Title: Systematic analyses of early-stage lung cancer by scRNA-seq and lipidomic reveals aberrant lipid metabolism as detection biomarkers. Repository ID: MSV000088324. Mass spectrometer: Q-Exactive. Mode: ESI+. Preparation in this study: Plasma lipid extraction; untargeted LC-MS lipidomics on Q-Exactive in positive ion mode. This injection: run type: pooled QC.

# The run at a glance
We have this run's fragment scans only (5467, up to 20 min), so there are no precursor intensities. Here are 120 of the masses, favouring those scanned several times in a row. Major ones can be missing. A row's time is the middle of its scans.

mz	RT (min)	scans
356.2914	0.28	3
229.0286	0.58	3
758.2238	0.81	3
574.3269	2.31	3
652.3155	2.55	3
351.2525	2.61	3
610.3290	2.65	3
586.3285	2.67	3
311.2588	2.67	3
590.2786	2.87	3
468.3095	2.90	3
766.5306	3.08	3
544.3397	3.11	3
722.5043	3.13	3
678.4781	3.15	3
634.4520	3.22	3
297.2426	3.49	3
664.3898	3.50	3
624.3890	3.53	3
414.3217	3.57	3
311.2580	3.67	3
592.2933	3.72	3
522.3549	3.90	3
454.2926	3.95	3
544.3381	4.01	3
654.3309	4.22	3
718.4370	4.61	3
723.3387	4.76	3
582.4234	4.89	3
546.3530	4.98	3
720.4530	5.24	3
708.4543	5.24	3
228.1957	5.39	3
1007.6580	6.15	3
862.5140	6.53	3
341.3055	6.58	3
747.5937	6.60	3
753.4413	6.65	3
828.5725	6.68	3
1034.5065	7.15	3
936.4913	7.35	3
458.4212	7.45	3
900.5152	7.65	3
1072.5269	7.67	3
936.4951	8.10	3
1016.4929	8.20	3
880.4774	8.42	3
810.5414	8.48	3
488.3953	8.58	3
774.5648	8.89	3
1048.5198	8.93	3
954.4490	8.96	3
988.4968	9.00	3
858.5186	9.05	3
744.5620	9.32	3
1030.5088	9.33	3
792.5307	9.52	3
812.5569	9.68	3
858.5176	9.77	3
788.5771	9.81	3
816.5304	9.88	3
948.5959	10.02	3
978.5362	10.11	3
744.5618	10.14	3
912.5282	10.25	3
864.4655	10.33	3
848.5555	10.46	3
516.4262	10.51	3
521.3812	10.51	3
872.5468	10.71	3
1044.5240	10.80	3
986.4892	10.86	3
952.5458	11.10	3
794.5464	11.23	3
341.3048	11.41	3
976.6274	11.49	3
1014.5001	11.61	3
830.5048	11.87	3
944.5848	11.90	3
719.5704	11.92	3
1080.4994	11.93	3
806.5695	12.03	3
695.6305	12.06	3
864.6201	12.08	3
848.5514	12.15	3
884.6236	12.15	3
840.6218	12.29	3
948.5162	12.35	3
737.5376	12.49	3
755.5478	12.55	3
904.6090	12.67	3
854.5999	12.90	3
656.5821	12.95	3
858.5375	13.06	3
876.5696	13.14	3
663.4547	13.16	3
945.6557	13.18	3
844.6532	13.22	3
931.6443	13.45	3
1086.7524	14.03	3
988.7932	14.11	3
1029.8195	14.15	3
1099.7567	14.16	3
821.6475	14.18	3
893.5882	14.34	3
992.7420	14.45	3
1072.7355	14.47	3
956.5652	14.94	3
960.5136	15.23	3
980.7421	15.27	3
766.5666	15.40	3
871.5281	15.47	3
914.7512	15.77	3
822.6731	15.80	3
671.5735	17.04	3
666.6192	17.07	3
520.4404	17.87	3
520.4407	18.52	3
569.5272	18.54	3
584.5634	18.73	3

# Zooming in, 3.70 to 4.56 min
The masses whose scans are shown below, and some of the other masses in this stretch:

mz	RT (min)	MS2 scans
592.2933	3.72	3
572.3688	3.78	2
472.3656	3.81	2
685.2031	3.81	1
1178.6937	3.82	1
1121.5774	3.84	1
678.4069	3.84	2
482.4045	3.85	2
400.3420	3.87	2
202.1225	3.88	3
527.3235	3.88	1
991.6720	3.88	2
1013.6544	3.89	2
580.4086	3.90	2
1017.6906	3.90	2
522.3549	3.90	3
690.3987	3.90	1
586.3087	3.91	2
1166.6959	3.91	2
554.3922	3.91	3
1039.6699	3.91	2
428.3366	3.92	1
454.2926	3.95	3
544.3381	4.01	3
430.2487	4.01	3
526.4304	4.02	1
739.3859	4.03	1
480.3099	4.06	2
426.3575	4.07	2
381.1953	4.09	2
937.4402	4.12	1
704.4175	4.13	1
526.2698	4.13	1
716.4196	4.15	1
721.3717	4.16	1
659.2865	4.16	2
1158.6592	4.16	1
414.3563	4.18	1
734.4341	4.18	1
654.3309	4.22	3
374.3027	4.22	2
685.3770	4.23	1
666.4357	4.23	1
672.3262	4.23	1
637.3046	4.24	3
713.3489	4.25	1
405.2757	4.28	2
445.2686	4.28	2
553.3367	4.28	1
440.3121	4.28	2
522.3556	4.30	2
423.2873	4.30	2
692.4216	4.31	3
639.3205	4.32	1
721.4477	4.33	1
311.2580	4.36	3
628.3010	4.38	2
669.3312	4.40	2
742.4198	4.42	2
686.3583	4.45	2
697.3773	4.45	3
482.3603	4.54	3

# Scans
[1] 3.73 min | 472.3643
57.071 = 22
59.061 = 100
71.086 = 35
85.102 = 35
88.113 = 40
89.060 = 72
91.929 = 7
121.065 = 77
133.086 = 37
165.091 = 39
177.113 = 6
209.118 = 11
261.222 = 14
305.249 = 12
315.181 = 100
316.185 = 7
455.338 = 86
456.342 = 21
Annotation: Precursor loses NH3 to 455.338. Fragment formulas: 455.338 C26H47O6+, 315.181 C16H27O6+, 165.091 C10H13O2+, 121.065 C8H9O+. Best ion formula, uncertain: C26H50NO6+.

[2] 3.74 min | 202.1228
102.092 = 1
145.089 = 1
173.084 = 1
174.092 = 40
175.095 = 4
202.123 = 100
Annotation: Precursor loses C2H4 to 174.092. [M+H]+ of C13H15NO; best candidate, uncertain: 6-ethoxy-2,4-dimethylquinoline, CCOc1ccc2nc(C)cc(C)c2c1. Likely class: Quinolines and derivatives.
Structure candidates for C13H15NO [M+H]+, most likely first: 6-ethoxy-2,4-dimethylquinoline, CCOc1ccc2nc(C)cc(C)c2c1 0.67; none of these 0.33

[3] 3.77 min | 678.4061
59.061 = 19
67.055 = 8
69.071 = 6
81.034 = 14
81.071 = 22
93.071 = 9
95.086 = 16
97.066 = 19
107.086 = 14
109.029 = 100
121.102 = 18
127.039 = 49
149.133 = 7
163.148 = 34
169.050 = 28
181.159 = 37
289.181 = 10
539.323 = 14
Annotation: By mass alone: 121.102 C9H13+, 107.086 C8H11+, 95.086 C7H11+, 81.071 C6H9+, 59.061 C2H7N2+.

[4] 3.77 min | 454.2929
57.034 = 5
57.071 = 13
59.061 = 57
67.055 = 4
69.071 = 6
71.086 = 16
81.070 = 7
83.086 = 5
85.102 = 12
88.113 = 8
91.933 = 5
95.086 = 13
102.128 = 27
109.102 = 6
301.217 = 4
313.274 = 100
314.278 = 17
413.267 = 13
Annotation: Peaks explained: 413.267 C19H42O7P+, 313.274 C19H37O3+, 102.128 C6H16N+, 95.086 C7H11+, 71.086 C5H11+, 57.071 C4H9+. Fragments are those of a lysophosphatidylethanolamine. Mass fits LPE 16:0, C21H44NO7P, as [M+H]+.

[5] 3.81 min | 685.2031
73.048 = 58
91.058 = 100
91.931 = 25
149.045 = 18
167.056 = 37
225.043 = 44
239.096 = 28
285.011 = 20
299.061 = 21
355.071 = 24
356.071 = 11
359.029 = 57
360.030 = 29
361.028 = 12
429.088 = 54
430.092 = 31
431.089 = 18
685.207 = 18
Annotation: Likely siloxane background ion.

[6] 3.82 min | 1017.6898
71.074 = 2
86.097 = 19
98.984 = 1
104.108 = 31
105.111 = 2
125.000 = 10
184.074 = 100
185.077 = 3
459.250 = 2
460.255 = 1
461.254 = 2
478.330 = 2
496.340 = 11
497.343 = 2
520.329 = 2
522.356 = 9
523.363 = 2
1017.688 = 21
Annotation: By mass alone: 104.108 C5H14NO+, 86.097 C5H12N+. Often a marker: 104.108 (choline); isomers are possible.

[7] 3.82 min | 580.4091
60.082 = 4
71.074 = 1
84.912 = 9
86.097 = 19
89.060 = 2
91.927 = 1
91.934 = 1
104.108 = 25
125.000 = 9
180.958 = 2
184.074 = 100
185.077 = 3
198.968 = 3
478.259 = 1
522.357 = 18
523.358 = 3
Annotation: Fragment formulas: 522.357 C26H53NO7P+, 125.000 C2H6O4P+, 104.108 C5H14NO+, 86.097 C5H12N+. Best ion formula, uncertain: C28H59N3O7P+.

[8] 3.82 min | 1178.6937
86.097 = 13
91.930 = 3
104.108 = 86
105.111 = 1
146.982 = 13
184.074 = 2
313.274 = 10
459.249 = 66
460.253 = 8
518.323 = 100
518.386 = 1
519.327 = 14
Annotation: By mass alone: 104.108 C5H14NO+, 86.097 C5H12N+. Often a marker: 104.108 (choline); isomers are possible.

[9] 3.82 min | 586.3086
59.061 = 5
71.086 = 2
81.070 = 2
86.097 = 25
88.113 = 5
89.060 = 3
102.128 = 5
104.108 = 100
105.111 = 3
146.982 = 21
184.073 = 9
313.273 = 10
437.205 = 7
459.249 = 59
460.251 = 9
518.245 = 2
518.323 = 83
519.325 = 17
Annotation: By mass alone: 104.108 C5H14NO+, 102.128 C6H16N+, 88.113 C5H14N+, 86.097 C5H12N+. Often a marker: 104.108 (choline); isomers are possible.

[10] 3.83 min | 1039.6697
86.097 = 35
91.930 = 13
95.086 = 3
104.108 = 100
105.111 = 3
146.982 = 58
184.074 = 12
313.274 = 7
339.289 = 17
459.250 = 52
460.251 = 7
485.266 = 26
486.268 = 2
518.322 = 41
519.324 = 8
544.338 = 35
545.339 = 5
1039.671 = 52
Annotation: Probably LPC 18:2, C26H50NO7P, as [2M+H]+. Another ion of the same compound would help confirm this.

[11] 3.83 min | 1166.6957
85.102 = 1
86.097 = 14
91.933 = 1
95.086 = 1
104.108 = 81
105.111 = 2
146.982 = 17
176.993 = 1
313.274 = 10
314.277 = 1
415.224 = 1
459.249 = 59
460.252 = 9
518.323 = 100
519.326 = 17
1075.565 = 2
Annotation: By mass alone: 104.108 C5H14NO+, 86.097 C5H12N+. Often a marker: 104.108 (choline); isomers are possible.

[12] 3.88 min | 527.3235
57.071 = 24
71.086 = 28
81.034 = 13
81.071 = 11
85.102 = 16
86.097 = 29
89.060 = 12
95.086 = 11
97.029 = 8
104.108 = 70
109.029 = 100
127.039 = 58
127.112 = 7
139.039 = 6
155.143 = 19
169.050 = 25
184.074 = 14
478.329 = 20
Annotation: By mass alone: 104.108 C5H14NO+, 86.097 C5H12N+, 85.102 C6H13+, 71.086 C5H11+, 57.071 C4H9+. Often a marker: 104.108 (choline); isomers are possible.

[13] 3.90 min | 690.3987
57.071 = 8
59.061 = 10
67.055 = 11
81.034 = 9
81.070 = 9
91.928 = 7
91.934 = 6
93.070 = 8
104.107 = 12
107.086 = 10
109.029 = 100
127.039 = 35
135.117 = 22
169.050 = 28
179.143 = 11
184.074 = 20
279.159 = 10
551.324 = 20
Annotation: By mass alone: 135.117 C10H15+, 107.086 C8H11+, 104.107 C5H14NO+, 67.055 C5H7+, 59.061 C2H7N2+.

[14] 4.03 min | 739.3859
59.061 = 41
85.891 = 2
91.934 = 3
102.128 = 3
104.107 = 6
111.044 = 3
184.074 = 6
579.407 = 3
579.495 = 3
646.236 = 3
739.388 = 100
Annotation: By mass alone: 104.107 C5H14NO+, 102.128 C6H16N+, 59.061 C2H7N2+.

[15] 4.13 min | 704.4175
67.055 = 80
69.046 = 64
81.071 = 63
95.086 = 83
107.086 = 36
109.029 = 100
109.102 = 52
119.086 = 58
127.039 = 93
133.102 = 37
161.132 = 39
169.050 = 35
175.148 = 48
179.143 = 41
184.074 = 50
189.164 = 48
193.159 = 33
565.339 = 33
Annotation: By mass alone: 119.086 C9H11+, 95.086 C7H11+, 81.071 C6H9+, 69.046 C3H5N2+, 67.055 C5H7+. Ranked ion formulas (unconfirmed): C42H58NO8+ 0.15.

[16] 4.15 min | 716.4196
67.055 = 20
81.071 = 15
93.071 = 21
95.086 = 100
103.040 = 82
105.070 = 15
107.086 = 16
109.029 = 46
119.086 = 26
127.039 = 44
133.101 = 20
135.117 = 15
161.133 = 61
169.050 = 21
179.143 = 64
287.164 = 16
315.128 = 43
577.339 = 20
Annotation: By mass alone: 119.086 C9H11+, 103.040 C4H7O3+, 95.086 C7H11+, 93.071 C7H9+, 67.055 C5H7+. Ranked ion formulas (unconfirmed): C36H62NO13+ 0.17.

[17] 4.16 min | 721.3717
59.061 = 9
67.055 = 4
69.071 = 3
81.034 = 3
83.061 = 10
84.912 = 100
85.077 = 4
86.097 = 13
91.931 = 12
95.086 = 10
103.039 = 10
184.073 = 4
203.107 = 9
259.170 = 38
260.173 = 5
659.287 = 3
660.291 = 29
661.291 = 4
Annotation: By mass alone: 103.039 C4H7O3+, 95.086 C7H11+, 86.097 C5H12N+, 83.061 C4H7N2+, 59.061 C2H7N2+.

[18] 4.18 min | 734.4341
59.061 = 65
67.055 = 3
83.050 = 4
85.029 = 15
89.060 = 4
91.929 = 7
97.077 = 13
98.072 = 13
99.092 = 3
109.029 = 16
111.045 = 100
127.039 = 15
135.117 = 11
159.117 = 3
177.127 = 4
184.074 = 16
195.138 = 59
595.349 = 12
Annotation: By mass alone: 135.117 C10H15+, 97.077 C5H9N2+, 85.029 C4H5O2+, 59.061 C2H7N2+.

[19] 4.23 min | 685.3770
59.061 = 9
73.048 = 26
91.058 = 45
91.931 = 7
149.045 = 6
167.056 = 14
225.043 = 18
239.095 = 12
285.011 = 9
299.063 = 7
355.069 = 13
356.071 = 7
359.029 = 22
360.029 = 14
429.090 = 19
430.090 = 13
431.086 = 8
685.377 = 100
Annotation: Likely siloxane background ion.

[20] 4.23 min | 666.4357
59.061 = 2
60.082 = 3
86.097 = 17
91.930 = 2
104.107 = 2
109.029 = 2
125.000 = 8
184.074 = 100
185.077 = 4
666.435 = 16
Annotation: Assigned ions: 125.000 C2H6O4P+, 86.097 C5H12N+. Tentatively the lipid PC 25:1;O2 (C33H64NO10P, [M+H]+).

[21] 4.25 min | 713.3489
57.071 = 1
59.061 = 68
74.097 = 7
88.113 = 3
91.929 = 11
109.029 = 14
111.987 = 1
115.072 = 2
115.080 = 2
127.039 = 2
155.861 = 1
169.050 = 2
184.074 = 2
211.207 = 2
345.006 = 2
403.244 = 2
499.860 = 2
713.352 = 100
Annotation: By mass alone: 74.097 C4H12N+, 59.061 C2H7N2+.

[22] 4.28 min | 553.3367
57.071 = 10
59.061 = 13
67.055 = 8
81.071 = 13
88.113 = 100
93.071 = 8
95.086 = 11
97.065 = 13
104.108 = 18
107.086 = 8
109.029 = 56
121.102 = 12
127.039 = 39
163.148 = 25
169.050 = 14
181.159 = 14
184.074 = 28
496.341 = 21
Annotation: By mass alone: 121.102 C9H13+, 104.108 C5H14NO+, 88.113 C5H14N+, 81.071 C6H9+, 59.061 C2H7N2+. Often a marker: 104.108 (choline); isomers are possible.

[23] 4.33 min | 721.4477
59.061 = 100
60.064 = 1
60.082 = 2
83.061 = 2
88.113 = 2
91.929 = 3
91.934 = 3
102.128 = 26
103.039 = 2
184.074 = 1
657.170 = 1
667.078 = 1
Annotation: By mass alone: 102.128 C6H16N+, 59.061 C2H7N2+.

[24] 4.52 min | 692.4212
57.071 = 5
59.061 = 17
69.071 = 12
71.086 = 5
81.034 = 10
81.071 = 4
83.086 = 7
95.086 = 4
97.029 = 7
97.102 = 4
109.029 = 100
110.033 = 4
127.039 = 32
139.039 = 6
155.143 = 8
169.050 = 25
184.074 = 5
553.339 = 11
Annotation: Fragments: 169.050 C8H9O4+, 127.039 C6H7O3+, 109.029 C6H5O2+, 69.071 C5H9+. Best ion formula, uncertain: C34H62NO13+.

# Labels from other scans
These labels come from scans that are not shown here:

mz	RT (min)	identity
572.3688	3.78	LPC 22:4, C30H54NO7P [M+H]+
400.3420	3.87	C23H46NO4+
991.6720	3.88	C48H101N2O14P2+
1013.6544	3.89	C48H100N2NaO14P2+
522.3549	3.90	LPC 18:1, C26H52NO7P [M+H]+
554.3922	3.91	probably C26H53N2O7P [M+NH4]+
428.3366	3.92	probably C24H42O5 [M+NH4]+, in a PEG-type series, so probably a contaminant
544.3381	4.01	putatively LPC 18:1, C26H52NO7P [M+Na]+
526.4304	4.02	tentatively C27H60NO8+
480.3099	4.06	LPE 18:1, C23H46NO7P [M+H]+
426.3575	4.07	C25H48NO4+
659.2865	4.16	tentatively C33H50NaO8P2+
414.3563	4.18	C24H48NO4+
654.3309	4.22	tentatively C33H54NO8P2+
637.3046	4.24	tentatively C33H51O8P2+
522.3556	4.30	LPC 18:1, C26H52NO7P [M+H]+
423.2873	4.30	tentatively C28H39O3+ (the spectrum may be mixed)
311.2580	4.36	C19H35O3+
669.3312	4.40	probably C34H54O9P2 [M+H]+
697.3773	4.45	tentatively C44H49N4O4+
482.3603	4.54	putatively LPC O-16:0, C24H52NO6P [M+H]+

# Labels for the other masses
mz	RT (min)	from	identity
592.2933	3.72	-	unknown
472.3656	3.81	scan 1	tentatively C26H50NO6+, in a PEG-type series, so probably a contaminant
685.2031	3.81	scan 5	probably a siloxane background ion
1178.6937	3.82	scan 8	unknown
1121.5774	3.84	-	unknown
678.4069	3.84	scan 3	unknown
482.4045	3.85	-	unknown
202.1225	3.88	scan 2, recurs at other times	tentatively 6-ethoxy-2,4-dimethylquinoline, C13H15NO [M+H]+ (perhaps background, or a peak's tail)
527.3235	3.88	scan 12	unknown
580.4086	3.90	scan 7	tentatively C28H59N3O7P+
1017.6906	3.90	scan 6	unknown
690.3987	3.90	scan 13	unknown
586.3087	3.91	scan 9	unknown
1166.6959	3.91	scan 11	unknown
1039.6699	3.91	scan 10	likely LPC 18:2, C26H50NO7P [2M+H]+
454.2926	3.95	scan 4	LPE 16:0, C21H44NO7P [M+H]+
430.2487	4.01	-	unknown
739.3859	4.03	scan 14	unknown
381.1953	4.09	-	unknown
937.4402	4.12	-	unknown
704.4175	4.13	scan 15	unknown
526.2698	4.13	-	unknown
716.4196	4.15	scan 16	unknown
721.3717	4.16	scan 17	unknown
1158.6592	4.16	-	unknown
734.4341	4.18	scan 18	unknown
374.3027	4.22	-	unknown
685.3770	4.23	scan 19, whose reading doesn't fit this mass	unknown
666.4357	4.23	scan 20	tentatively PC 25:1;O2, C33H64NO10P [M+H]+
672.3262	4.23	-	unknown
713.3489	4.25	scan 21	unknown
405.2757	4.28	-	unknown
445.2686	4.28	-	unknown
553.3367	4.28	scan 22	unknown
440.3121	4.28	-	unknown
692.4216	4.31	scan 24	tentatively C34H62NO13+
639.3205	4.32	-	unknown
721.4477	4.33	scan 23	unknown
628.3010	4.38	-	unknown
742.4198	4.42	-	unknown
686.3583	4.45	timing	probably [M+NH4]+ of the molecule that gives 669.3312 (C34H54O9P2)

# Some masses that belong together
- At 4.40 min, 2 masses probably come from one molecule, C34H54O9P2: 669.3312 [M+H]+ and 686.3583 [M+NH4]+.